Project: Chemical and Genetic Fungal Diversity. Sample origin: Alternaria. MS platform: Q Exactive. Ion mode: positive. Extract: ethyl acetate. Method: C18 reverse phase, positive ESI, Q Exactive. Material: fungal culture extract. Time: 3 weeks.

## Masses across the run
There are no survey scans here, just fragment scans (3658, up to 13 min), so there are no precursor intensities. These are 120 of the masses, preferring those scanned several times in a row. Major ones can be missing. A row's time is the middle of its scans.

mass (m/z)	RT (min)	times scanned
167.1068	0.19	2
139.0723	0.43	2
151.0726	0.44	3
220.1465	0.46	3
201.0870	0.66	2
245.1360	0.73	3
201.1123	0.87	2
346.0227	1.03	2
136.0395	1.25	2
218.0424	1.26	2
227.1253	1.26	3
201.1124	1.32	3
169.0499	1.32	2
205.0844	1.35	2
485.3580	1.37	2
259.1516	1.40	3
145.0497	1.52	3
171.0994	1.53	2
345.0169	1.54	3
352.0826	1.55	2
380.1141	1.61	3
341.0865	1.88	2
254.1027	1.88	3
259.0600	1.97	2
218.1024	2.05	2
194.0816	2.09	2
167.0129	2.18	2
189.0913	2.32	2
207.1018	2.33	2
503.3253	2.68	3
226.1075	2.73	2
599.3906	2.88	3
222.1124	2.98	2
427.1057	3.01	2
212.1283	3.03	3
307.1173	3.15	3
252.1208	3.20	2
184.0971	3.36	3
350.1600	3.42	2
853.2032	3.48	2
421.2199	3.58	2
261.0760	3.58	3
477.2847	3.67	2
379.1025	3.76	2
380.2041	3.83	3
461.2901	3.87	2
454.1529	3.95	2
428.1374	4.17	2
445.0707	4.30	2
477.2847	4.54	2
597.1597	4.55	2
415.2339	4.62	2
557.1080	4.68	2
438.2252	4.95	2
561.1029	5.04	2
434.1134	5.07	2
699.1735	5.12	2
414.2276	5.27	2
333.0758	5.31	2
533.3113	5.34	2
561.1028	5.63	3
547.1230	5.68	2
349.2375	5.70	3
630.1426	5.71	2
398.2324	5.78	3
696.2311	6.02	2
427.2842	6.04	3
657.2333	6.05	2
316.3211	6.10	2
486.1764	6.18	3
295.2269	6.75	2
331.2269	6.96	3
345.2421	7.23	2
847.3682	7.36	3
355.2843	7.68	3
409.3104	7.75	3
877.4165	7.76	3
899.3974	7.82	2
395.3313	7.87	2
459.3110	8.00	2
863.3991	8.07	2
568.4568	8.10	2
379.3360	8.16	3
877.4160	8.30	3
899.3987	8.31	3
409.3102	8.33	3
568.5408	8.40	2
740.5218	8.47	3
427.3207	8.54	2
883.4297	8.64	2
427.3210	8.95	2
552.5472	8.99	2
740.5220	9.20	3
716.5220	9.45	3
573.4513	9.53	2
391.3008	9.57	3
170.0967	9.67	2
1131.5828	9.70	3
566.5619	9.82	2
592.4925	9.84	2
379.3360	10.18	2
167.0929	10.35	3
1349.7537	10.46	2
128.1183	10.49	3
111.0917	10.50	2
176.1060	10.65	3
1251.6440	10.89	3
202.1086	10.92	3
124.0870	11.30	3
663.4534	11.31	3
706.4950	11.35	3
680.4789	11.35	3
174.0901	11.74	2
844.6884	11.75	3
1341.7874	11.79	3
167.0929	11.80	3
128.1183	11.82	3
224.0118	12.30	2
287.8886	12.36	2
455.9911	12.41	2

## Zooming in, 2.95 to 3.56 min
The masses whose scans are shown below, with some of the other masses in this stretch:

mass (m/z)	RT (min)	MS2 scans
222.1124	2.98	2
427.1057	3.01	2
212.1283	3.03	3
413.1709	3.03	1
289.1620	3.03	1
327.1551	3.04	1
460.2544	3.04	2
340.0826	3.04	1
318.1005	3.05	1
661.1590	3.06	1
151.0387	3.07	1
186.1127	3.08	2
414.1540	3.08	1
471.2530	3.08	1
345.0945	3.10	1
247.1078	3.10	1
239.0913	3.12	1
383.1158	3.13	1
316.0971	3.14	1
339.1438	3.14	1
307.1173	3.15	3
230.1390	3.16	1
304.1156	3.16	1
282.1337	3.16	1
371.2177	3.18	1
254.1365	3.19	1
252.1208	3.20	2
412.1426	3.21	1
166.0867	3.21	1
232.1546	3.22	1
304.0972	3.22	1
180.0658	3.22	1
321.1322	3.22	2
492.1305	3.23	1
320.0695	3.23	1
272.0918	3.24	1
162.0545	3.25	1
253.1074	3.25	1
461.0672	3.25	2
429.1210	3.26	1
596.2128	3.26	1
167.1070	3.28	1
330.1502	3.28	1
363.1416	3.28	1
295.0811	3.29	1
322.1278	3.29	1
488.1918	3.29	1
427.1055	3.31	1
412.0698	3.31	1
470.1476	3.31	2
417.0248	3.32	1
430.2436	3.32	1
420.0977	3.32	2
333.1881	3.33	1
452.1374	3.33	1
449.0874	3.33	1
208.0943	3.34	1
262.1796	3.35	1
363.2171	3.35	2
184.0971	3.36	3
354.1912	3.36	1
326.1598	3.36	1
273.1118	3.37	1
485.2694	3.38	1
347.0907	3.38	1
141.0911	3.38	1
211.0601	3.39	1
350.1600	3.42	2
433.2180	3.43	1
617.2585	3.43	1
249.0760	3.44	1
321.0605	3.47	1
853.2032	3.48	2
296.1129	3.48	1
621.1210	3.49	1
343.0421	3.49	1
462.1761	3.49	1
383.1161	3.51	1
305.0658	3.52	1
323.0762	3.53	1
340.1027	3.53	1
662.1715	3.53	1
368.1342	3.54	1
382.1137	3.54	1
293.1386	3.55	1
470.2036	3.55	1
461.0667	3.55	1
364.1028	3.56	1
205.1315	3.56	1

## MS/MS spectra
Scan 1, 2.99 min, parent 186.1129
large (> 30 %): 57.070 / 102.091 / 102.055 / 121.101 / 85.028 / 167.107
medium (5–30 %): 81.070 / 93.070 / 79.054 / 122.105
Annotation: Likely formula C9H15NO3 ([M+H]+, ion C9H16NO3+).
Peak assignments:
57.070 = C4H9+
79.054 = C6H7+
81.070 = C6H9+
85.028 = C4H5O2+
93.070 = C7H9+
102.055 = C4H8NO2+
102.091 = C5H12NO+
Structure candidates for C9H15NO3 [M+H]+, most likely first:
CC(=O)CC(=O)NC(=O)CC(C)C (in silico): 7%
2-methyl-N-(3-oxobutanoyl)butanamide, CCC(C)C(=O)NC(=O)CC(C)=O: 6%
N-(3-oxobutanoyl)pentanamide, CCCCC(=O)NC(=O)CC(C)=O: 4%
not listed: 83%

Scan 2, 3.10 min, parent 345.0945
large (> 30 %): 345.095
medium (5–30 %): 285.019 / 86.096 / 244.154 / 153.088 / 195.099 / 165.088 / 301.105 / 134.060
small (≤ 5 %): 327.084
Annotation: Losses from the precursor: H2O to 327.084, CO2 to 301.105. Small ions: 86.096 C5H12N+. Formula: undetermined. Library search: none.

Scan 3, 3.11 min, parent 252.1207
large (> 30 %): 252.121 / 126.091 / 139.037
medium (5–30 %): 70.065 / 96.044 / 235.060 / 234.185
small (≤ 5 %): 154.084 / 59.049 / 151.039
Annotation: Ion formula probably C11H19NNaO4+. A better scan would help confirm this.
Peak assignments:
59.049 = C3H7O+
70.065 = C4H8N+
96.044 = C5H6NO+
126.091 = C7H12NO+
139.037 = C5H8NaO3+
151.039 = C8H7O3+
154.084 = C6H13NNaO2+
252.121 = precursor

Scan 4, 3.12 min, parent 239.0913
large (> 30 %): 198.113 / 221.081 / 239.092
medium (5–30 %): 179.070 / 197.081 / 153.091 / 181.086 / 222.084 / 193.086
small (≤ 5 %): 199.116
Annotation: Likely formula C12H14O5 ([M+H]+, ion C12H15O5+).
Peak assignments:
153.091 = C9H13O2+
179.070 = C10H11O3+
181.086 = C10H13O3+
193.086 = C11H13O3+
197.081 = C10H13O4+
221.081 = C12H13O4+
239.092 = precursor

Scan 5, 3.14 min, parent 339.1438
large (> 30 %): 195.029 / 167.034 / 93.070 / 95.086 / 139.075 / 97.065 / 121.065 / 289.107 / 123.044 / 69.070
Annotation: Likely formula C17H22O7 ([M+H]+, ion C17H23O7+).
Peak assignments:
69.070 = C5H9+
93.070 = C7H9+
95.086 = C7H11+
97.065 = C6H9O+
121.065 = C8H9O+
123.044 = C7H7O2+
139.075 = C8H11O2+
167.034 = C8H7O4+
195.029 = C9H7O5+
289.107 = C16H17O5+

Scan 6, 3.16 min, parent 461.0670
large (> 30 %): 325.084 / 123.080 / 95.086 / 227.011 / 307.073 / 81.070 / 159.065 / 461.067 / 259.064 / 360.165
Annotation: Likely formula C19H21ClO9S ([M+H]+, ion C19H22ClO9S+). A better scan would help confirm this.
Peak assignments:
81.070 = C6H9+
95.086 = C7H11+
123.080 = C8H11O+
159.065 = C7H11O4+
227.011 = C10H8ClO4+
259.064 = C11H15O5S+
307.073 = C16H16ClO4+
325.084 = C16H18ClO5+
461.067 = precursor

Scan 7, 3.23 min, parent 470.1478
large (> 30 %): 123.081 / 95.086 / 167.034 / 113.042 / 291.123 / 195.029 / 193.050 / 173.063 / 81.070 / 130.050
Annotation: Likely formula C21H27NO9S ([M+H]+, ion C21H28NO9S+). Class: Carboxylic acids and derivatives.
Peak assignments:
81.070 = C6H9+
95.086 = C7H11+
113.042 = C6H9S+
123.081 = C8H11O+
130.050 = C5H8NO3+
167.034 = C8H7O4+
173.063 = C8H13O2S+
193.050 = C10H9O4+
195.029 = C9H7O5+
291.123 = C16H19O5+
Structure candidates for C21H27NO9S [M+H]+, most likely first:
CC(=O)NC(CS(=O)C1CCCC(C)OC(=O)Cc2cc(O)cc(O)c2C(=O)C1)C(=O)O (in silico): 21%
not listed: 79%

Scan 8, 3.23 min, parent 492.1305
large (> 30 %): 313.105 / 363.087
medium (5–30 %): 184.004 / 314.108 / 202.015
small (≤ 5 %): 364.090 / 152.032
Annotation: Likely formula C21H27NO9S ([M+Na]+, ion C21H27NNaO9S+). Another ion of the same compound would help confirm this.
Peak assignments:
184.004 = C5H7NNaO3S+
313.105 = C16H18NaO5+
363.087 = C16H20NaO6S+

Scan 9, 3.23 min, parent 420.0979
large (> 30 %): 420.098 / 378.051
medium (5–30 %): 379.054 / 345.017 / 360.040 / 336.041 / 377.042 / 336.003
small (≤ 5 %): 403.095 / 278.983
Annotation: Probably not a sample metabolite as such: iron adduct ion, FeC18H24N2O6+.

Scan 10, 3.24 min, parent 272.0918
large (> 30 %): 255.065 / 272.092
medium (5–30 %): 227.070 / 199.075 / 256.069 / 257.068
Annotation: Ion formula C15H14NO4+; adduct and structure open.
Peak assignments:
199.075 = C13H11O2+
227.070 = C14H11O3+
255.065 = C15H11O4+
272.092 = precursor

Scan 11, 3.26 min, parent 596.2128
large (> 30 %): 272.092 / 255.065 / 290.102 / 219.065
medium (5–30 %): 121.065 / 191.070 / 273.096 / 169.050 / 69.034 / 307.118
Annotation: Small ions: 169.050 C8H9O4+, 121.065 C8H9O+, 69.034 C4H5O+. Formula: undetermined. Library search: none.

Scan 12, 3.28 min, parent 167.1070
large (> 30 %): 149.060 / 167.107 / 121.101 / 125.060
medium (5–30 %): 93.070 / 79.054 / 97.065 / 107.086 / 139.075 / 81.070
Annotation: Likely formula C10H14O2 ([M+H]+, ion C10H15O2+).
Peak assignments:
79.054 = C6H7+
81.070 = C6H9+
93.070 = C7H9+
97.065 = C6H9O+
107.086 = C8H11+
121.101 = C9H13+
125.060 = C7H9O2+
139.075 = C8H11O2+
167.107 = precursor

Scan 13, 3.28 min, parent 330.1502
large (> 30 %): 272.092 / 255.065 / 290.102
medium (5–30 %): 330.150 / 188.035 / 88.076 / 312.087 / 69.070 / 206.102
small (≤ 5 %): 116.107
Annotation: Small ions: 88.076 C4H10NO+, 69.070 C5H9+. Formula: undetermined. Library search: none.

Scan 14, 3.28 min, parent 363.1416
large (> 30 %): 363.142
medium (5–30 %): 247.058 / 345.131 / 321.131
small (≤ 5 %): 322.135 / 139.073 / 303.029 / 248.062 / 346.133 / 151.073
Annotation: Ion formula probably C17H24NaO7+.
Peak assignments:
139.073 = C6H12NaO2+
151.073 = C7H12NaO2+
247.058 = C11H12NaO5+
321.131 = C15H22NaO6+
345.131 = C17H22NaO6+
363.142 = precursor

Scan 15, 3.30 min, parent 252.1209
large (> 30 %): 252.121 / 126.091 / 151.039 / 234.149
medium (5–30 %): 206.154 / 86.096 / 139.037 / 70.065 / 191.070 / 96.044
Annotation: Ion formula probably C11H19NNaO4+. A better scan would help confirm this.
Peak assignments:
70.065 = C4H8N+
86.096 = C5H12N+
96.044 = C5H6NO+
126.091 = C7H12NO+
139.037 = C5H8NaO3+
151.039 = C8H7O3+
252.121 = precursor

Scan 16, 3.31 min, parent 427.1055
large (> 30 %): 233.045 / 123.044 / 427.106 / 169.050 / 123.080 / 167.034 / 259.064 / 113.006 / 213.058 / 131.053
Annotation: Likely formula C19H22O9S ([M+H]+, ion C19H23O9S+).
Peak assignments:
113.006 = C5H5OS+
123.044 = C7H7O2+
123.080 = C8H11O+
131.053 = C6H11OS+
167.034 = C8H7O4+
169.050 = C8H9O4+
213.058 = C10H13O3S+
233.045 = C12H9O5+
259.064 = C11H15O5S+
427.106 = precursor
Structure candidates for C19H22O9S [M+H]+, most likely first:
Cyclosulfoxicurvularin, CC1CCCC2C(C(=O)c3c(O)cc(O)cc3CC(=O)O1)C(O)(C(=O)O)C[S+]2[O-]: 20%
not listed: 80%

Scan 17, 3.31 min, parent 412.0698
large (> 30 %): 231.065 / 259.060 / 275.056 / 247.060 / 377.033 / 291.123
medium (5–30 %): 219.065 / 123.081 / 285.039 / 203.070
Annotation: Likely formula C17H14O9S ([M+NH4]+, ion C17H18NO9S+).
Peak assignments:
123.081 = C8H11O+
203.070 = C12H11O3+
219.065 = C12H11O4+
231.065 = C13H11O4+
247.060 = C13H11O5+
259.060 = C14H11O5+
275.056 = C14H11O6+
285.039 = C15H9O6+
377.033 = C17H13O8S+

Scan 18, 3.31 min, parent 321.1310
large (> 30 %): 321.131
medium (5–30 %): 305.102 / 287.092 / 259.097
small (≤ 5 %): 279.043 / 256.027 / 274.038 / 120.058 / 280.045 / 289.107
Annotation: Appears at about the same time as scan 5, and together they fit one molecule, C17H22O7, as [M+H]+ there and [M+H-H2O]+ here. Going by this scan only: Ion formula probably C15H22NaO6+. Another ion of the same compound would help confirm this.

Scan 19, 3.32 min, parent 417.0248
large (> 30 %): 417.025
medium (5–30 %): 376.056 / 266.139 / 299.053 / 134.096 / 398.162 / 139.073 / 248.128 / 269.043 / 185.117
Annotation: Appears at about the same time as scan 17, and the two masses fit one molecule, C17H14O9S, as [M+NH4]+ there and [M+Na]+ here. Going by this scan only: Small ions: 134.096 C9H12N+. Formula: undetermined. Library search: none.

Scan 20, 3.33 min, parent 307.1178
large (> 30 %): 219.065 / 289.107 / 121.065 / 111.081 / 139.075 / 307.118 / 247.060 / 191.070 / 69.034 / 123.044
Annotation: Ion formula C16H19O6+; adduct and structure open.
Peak assignments:
69.034 = C4H5O+
111.081 = C7H11O+
121.065 = C8H9O+
123.044 = C7H7O2+
139.075 = C8H11O2+
191.070 = C11H11O3+
219.065 = C12H11O4+
247.060 = C13H11O5+
289.107 = C16H17O5+
307.118 = precursor

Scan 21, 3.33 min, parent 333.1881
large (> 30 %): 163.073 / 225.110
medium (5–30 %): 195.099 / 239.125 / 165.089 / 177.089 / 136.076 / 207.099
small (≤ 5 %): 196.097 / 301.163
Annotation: Likely formula C12H24N6O5 ([M+H]+, ion C12H25N6O5+).
Peak assignments:
136.076 = C8H10NO+
163.073 = C6H7N6+
165.089 = C6H9N6+
177.089 = C7H9N6+
239.125 = C9H15N6O2+
Structure candidates for C12H24N6O5 [M+H]+, most likely first:
COCN(COC)c1nc(NCO)nc(N(COC)COC)n1: 47%
COCNc1nc(N(CO)COC)nc(N(COC)COC)n1: 30%
not listed: 23%

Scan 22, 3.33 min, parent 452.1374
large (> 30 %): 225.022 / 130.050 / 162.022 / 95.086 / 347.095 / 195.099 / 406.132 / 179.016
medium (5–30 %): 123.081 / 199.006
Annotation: Ion formula C21H26NO8S+; adduct and structure open. Another ion of the same compound would help confirm this.
Peak assignments:
95.086 = C7H11+
123.081 = C8H11O+
130.050 = C5H8NO3+
162.022 = C5H8NO3S+
179.016 = C9H7O2S+
199.006 = C8H7O4S+
225.022 = C10H9O4S+
347.095 = C18H19O5S+
406.132 = C20H24NO6S+

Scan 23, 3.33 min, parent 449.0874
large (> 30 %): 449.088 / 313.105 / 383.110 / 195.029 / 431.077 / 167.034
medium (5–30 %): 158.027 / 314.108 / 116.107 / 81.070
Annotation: Elutes with scan 16, and the two masses fit one molecule, C19H22O9S, as [M+H]+ there and [M+Na]+ here. So this ion is probably C19H22NaO9S+.
Peak assignments:
81.070 = C6H9+
167.034 = C8H7O4+
195.029 = C9H7O5+
313.105 = C16H18NaO5+
383.110 = C19H20NaO7+
431.077 = C19H20NaO8S+
449.088 = precursor

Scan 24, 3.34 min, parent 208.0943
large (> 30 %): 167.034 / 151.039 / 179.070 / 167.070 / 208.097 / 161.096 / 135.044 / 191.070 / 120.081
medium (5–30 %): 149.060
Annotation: Ion formula probably C9H15NNaO3+. Another ion of the same compound would help confirm this.

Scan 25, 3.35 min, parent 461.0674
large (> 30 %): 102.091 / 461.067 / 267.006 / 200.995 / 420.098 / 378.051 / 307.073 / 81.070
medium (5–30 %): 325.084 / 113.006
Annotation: Likely formula C19H21ClO9S ([M+H]+, ion C19H22ClO9S+). Class: Macrolides and analogues.
Peak assignments:
81.070 = C6H9+
113.006 = C5H5OS+
200.995 = C8H6ClO4+
267.006 = C12H8ClO5+
307.073 = C16H16ClO4+
325.084 = C16H18ClO5+
378.051 = C18H15ClO7+•
461.067 = precursor

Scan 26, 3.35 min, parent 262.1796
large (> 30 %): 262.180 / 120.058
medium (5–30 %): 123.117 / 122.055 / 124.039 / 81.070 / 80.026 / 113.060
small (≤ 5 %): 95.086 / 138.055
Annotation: Ion formula probably C16H24NO2+. A better scan would help confirm this.
Peak assignments:
80.026 = C5H4O+•
81.070 = C6H9+
95.086 = C7H11+
113.060 = C6H9O2+
120.058 = C8H8O+•
123.117 = C9H15+
124.039 = C6H6NO2+
138.055 = C7H8NO2+
262.180 = precursor

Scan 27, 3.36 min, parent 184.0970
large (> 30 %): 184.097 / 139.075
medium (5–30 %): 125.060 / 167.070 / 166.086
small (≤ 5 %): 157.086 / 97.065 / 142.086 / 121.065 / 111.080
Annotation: Ion formula C9H14NO3+; adduct and structure open.
Peak assignments:
97.065 = C6H9O+
111.080 = C7H11O+
121.065 = C8H9O+
125.060 = C7H9O2+
139.075 = C8H11O2+
142.086 = C7H12NO2+
157.086 = C8H13O3+
166.086 = C9H12NO2+
167.070 = C9H11O3+
184.097 = precursor

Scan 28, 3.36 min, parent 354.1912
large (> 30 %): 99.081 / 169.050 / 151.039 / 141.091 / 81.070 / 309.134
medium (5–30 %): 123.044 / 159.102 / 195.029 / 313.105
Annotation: Likely formula C18H24O6 ([M+NH4]+, ion C18H28NO6+).
Peak assignments:
81.070 = C6H9+
99.081 = C6H11O+
123.044 = C7H7O2+
141.091 = C8H13O2+
151.039 = C8H7O3+
159.102 = C8H15O3+
169.050 = C8H9O4+
195.029 = C9H7O5+
309.134 = C16H21O6+
Structure candidates for C18H24O6 [M+NH4]+, most likely first:
CCOC(=O)Cc1cc(O)cc(O)c1C(=O)CC1CCCC(C)O1 (in silico): 11%
CCOC1CCCC(C)OC(=O)Cc2cc(O)cc(O)c2C(=O)C1 (in silico): 3%
not listed: 86%

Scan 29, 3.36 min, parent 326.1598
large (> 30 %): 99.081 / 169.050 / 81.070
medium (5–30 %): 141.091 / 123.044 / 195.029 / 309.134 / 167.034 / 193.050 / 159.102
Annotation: [M+NH4]+ of C16H20O6; best candidate, uncertain: 11-Hydroxycurvularin, CC1CCCC(O)CC(=O)c2c(O)cc(O)cc2CC(=O)O1.
Peak assignments:
81.070 = C6H9+
99.081 = C6H11O+
123.044 = C7H7O2+
141.091 = C8H13O2+
159.102 = C8H15O3+
167.034 = C8H7O4+
169.050 = C8H9O4+
193.050 = C10H9O4+
195.029 = C9H7O5+
309.134 = C16H21O6+
Structure candidates for C16H20O6 [M+NH4]+, most likely first:
11-Hydroxycurvularin, CC1CCCC(O)CC(=O)c2c(O)cc(O)cc2CC(=O)O1: 52%
Sumalactone A, CC(O)CC1CCCC(=O)c2c(O)cc(O)cc2CC(=O)O1: 4%
Curvulone C, CC1CCCC(CC(=O)c2c(O)cc(O)cc2CC(=O)O)O1: 3%
not listed: 41%

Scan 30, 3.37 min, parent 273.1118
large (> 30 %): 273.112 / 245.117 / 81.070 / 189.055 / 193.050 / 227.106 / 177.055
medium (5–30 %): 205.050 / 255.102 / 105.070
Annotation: Ion formula C16H17O4+; adduct and structure open.
Peak assignments:
81.070 = C6H9+
105.070 = C8H9+
177.055 = C10H9O3+
189.055 = C11H9O3+
193.050 = C10H9O4+
205.050 = C11H9O4+
227.106 = C15H15O2+
245.117 = C15H17O3+
255.102 = C16H15O3+
273.112 = precursor

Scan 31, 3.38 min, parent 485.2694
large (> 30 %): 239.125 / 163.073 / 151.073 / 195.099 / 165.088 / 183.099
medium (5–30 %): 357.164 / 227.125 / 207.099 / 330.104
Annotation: Formula: undetermined. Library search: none.

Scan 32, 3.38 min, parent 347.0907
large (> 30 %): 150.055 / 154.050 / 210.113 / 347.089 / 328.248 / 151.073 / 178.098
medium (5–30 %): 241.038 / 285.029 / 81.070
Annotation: Small ions: 154.050 C7H8NO3+, 81.070 C6H9+. Formula: undetermined. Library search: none.

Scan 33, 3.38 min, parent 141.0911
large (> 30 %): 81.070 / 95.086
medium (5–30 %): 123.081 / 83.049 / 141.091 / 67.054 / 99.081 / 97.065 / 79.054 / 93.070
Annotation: Ion formula C8H13O2+; adduct and structure open.
Peak assignments:
67.054 = C5H7+
79.054 = C6H7+
81.070 = C6H9+
83.049 = C5H7O+
93.070 = C7H9+
95.086 = C7H11+
97.065 = C6H9O+
99.081 = C6H11O+
123.081 = C8H11O+
141.091 = precursor

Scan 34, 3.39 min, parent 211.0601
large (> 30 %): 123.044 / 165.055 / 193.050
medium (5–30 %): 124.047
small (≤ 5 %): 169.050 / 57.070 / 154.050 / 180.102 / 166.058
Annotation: Likely formula C10H10O5 ([M+H]+, ion C10H11O5+).
Peak assignments:
123.044 = C7H7O2+
165.055 = C9H9O3+
169.050 = C8H9O4+
193.050 = C10H9O4+

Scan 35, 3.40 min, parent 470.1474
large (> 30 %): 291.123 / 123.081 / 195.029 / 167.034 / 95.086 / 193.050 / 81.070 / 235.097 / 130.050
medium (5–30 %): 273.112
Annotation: Likely formula C21H27NO9S ([M+H]+, ion C21H28NO9S+). Class: Carboxylic acids and derivatives.
Peak assignments:
81.070 = C6H9+
95.086 = C7H11+
123.081 = C8H11O+
130.050 = C5H8NO3+
167.034 = C8H7O4+
193.050 = C10H9O4+
195.029 = C9H7O5+
235.097 = C13H15O4+
273.112 = C16H17O4+
291.123 = C16H19O5+
Structure candidates for C21H27NO9S [M+H]+, most likely first:
CC(=O)NC(CS(=O)C1CCCC(C)OC(=O)Cc2cc(O)cc(O)c2C(=O)C1)C(=O)O (in silico): 21%
not listed: 79%

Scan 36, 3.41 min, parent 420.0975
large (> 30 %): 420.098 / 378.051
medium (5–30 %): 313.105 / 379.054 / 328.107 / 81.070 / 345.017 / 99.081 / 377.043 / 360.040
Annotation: Losses from the precursor: C3H6 to 378.051. Small ions: 99.081 C6H11O+, 81.070 C6H9+. Formula: undetermined. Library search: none.

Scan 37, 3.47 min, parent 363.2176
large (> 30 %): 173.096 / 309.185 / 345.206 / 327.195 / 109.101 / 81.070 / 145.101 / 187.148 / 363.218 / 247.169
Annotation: Ion formula C21H31O5+; adduct and structure open.
Peak assignments:
81.070 = C6H9+
109.101 = C8H13+
145.101 = C11H13+
173.096 = C12H13O+
187.148 = C14H19+
247.169 = C16H23O2+
309.185 = C21H25O2+
327.195 = C21H27O3+
345.206 = C21H29O4+
363.218 = precursor

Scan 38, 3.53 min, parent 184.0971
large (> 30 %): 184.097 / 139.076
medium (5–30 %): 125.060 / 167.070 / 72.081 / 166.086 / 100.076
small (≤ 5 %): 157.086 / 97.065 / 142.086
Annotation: Ion formula C9H14NO3+; adduct and structure open.
Peak assignments:
72.081 = C4H10N+
97.065 = C6H9O+
100.076 = C5H10NO+
125.060 = C7H9O2+
139.076 = C8H11O2+
142.086 = C7H12NO2+
157.086 = C8H13O3+
166.086 = C9H12NO2+
167.070 = C9H11O3+
184.097 = precursor

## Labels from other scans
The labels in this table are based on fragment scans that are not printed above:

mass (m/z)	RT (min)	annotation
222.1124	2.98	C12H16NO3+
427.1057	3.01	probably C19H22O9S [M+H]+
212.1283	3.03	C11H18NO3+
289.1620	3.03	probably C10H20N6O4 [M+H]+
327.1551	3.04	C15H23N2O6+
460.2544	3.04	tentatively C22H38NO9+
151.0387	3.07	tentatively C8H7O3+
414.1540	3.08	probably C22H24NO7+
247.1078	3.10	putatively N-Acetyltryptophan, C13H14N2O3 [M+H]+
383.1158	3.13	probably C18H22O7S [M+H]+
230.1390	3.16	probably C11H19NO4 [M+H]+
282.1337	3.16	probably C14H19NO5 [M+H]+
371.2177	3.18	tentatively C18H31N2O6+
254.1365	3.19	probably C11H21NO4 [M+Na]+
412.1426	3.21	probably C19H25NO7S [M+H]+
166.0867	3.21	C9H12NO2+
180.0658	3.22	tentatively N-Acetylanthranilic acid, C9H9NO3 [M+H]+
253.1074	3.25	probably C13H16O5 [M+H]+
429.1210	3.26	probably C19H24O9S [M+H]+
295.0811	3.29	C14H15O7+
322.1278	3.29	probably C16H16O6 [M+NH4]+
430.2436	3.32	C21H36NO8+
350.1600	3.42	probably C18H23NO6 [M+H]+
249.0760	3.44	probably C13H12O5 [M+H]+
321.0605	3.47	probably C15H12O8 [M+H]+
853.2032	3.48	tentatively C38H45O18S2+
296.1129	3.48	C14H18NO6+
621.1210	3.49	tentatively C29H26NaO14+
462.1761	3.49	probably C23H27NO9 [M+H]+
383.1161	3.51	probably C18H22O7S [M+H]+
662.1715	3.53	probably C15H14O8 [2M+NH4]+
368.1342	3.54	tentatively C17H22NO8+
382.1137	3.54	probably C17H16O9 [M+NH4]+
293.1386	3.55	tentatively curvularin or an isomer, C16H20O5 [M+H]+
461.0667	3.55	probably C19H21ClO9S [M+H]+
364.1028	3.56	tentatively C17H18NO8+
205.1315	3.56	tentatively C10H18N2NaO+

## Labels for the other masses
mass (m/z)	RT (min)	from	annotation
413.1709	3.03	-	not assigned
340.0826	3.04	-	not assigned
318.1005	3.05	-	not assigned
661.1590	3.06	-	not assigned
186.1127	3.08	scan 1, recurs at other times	probably C9H15NO3 [M+H]+ (perhaps background, or a peak's tail)
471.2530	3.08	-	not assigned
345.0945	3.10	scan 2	not assigned
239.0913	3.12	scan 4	probably C12H14O5 [M+H]+
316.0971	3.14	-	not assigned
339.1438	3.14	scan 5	probably C17H22O7 [M+H]+
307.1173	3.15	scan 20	C16H19O6+
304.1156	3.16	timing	probably [M+Na]+ of the molecule that gives 282.1337 (C14H19NO5)
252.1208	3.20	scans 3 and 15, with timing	probably [M+Na]+ of the molecule that gives 230.1390 (C11H19NO4)
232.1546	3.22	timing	probably [M+H]+ of the molecule that gives 254.1365 (C11H21NO4)
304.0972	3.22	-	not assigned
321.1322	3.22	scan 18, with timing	tentatively C15H22NaO6+, though it may just be [M+H-H2O]+ of the molecule that gives 339.1438 (C17H22O7)
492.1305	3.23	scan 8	probably C21H27NO9S [M+Na]+
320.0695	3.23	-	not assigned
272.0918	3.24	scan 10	C15H14NO4+
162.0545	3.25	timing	probably [M+H-H2O]+ of the molecule that gives 180.0658 (tentatively N-Acetylanthranilic acid)
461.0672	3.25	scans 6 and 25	probably C19H21ClO9S [M+H]+
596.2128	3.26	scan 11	not assigned
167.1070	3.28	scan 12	probably C10H14O2 [M+H]+
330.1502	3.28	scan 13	not assigned
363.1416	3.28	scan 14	tentatively C17H24NaO7+
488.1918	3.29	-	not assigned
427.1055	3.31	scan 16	probably C19H22O9S [M+H]+
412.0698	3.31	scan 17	probably C17H14O9S [M+NH4]+
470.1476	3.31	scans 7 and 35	probably C21H27NO9S [M+H]+
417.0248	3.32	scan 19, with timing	probably [M+Na]+ of the molecule that gives 412.0698 (C17H14O9S)
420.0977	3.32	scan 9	probably an iron adduct ion
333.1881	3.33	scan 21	probably C12H24N6O5 [M+H]+
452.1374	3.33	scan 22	probably C21H26NO8S+
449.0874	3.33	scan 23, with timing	probably [M+Na]+ of the molecule that gives 427.1055 (C19H22O9S)
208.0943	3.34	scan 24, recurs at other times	tentatively C9H15NNaO3+ (perhaps background, or a peak's tail)
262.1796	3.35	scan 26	tentatively C16H24NO2+
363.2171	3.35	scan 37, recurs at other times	C21H31O5+ (perhaps background, or a peak's tail)
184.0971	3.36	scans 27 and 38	C9H14NO3+
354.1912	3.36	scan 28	probably C18H24O6 [M+NH4]+
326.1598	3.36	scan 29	tentatively 11-Hydroxycurvularin, C16H20O6 [M+NH4]+
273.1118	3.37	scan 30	C16H17O4+
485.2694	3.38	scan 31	not assigned
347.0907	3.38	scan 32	not assigned
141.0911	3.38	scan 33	C8H13O2+
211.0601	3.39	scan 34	probably C10H10O5 [M+H]+
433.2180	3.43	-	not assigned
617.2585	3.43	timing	probably [2M+H]+ of the molecule that gives 326.1598 (tentatively 11-Hydroxycurvularin)
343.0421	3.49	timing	probably [M+Na]+ of the molecule that gives 321.0605 (C15H12O8)
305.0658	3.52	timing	probably [M+H-H2O]+ of the molecule that gives 662.1715 (C15H14O8)
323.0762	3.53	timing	probably [M+H]+ of the molecule that gives 662.1715 (C15H14O8)
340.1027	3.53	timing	probably [M+NH4]+ of the molecule that gives 662.1715 (C15H14O8)
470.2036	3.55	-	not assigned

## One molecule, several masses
- At 3.16 min, 2 masses probably come from one molecule, C11H19NO4: 230.1390 [M+H]+ and 252.1208 [M+Na]+.
- At 3.16 min, 2 masses probably come from one molecule, C14H19NO5: 282.1337 [M+H]+ and 304.1156 [M+Na]+.
- At 3.19 min, 2 masses probably come from one molecule, C11H21NO4: 254.1365 [M+Na]+ and 232.1546 [M+H]+.
- At 3.22 min, 2 masses probably come from one molecule, tentatively N-Acetylanthranilic acid (C9H9NO3): 180.0658 [M+H]+ and 162.0545 [M+H-H2O]+.
- At 3.31 min, 2 masses probably come from one molecule, C19H22O9S: 427.1055 [M+H]+ and 449.0874 [M+Na]+.
- At 3.31 min, 2 masses probably come from one molecule, C17H14O9S: 412.0698 [M+NH4]+ and 417.0248 [M+Na]+.
- At 3.36 min, 2 masses probably come from one molecule, tentatively 11-Hydroxycurvularin (C16H20O6): 326.1598 [M+NH4]+ and 617.2585 [2M+H]+.
- At 3.47 min, 2 masses probably come from one molecule, C15H12O8: 321.0605 [M+H]+ and 343.0421 [M+Na]+.
- At 3.53 min, 4 masses probably come from one molecule, C15H14O8: 662.1715 [2M+NH4]+, 323.0762 [M+H]+, 340.1027 [M+NH4]+ and 305.0658 [M+H-H2O]+.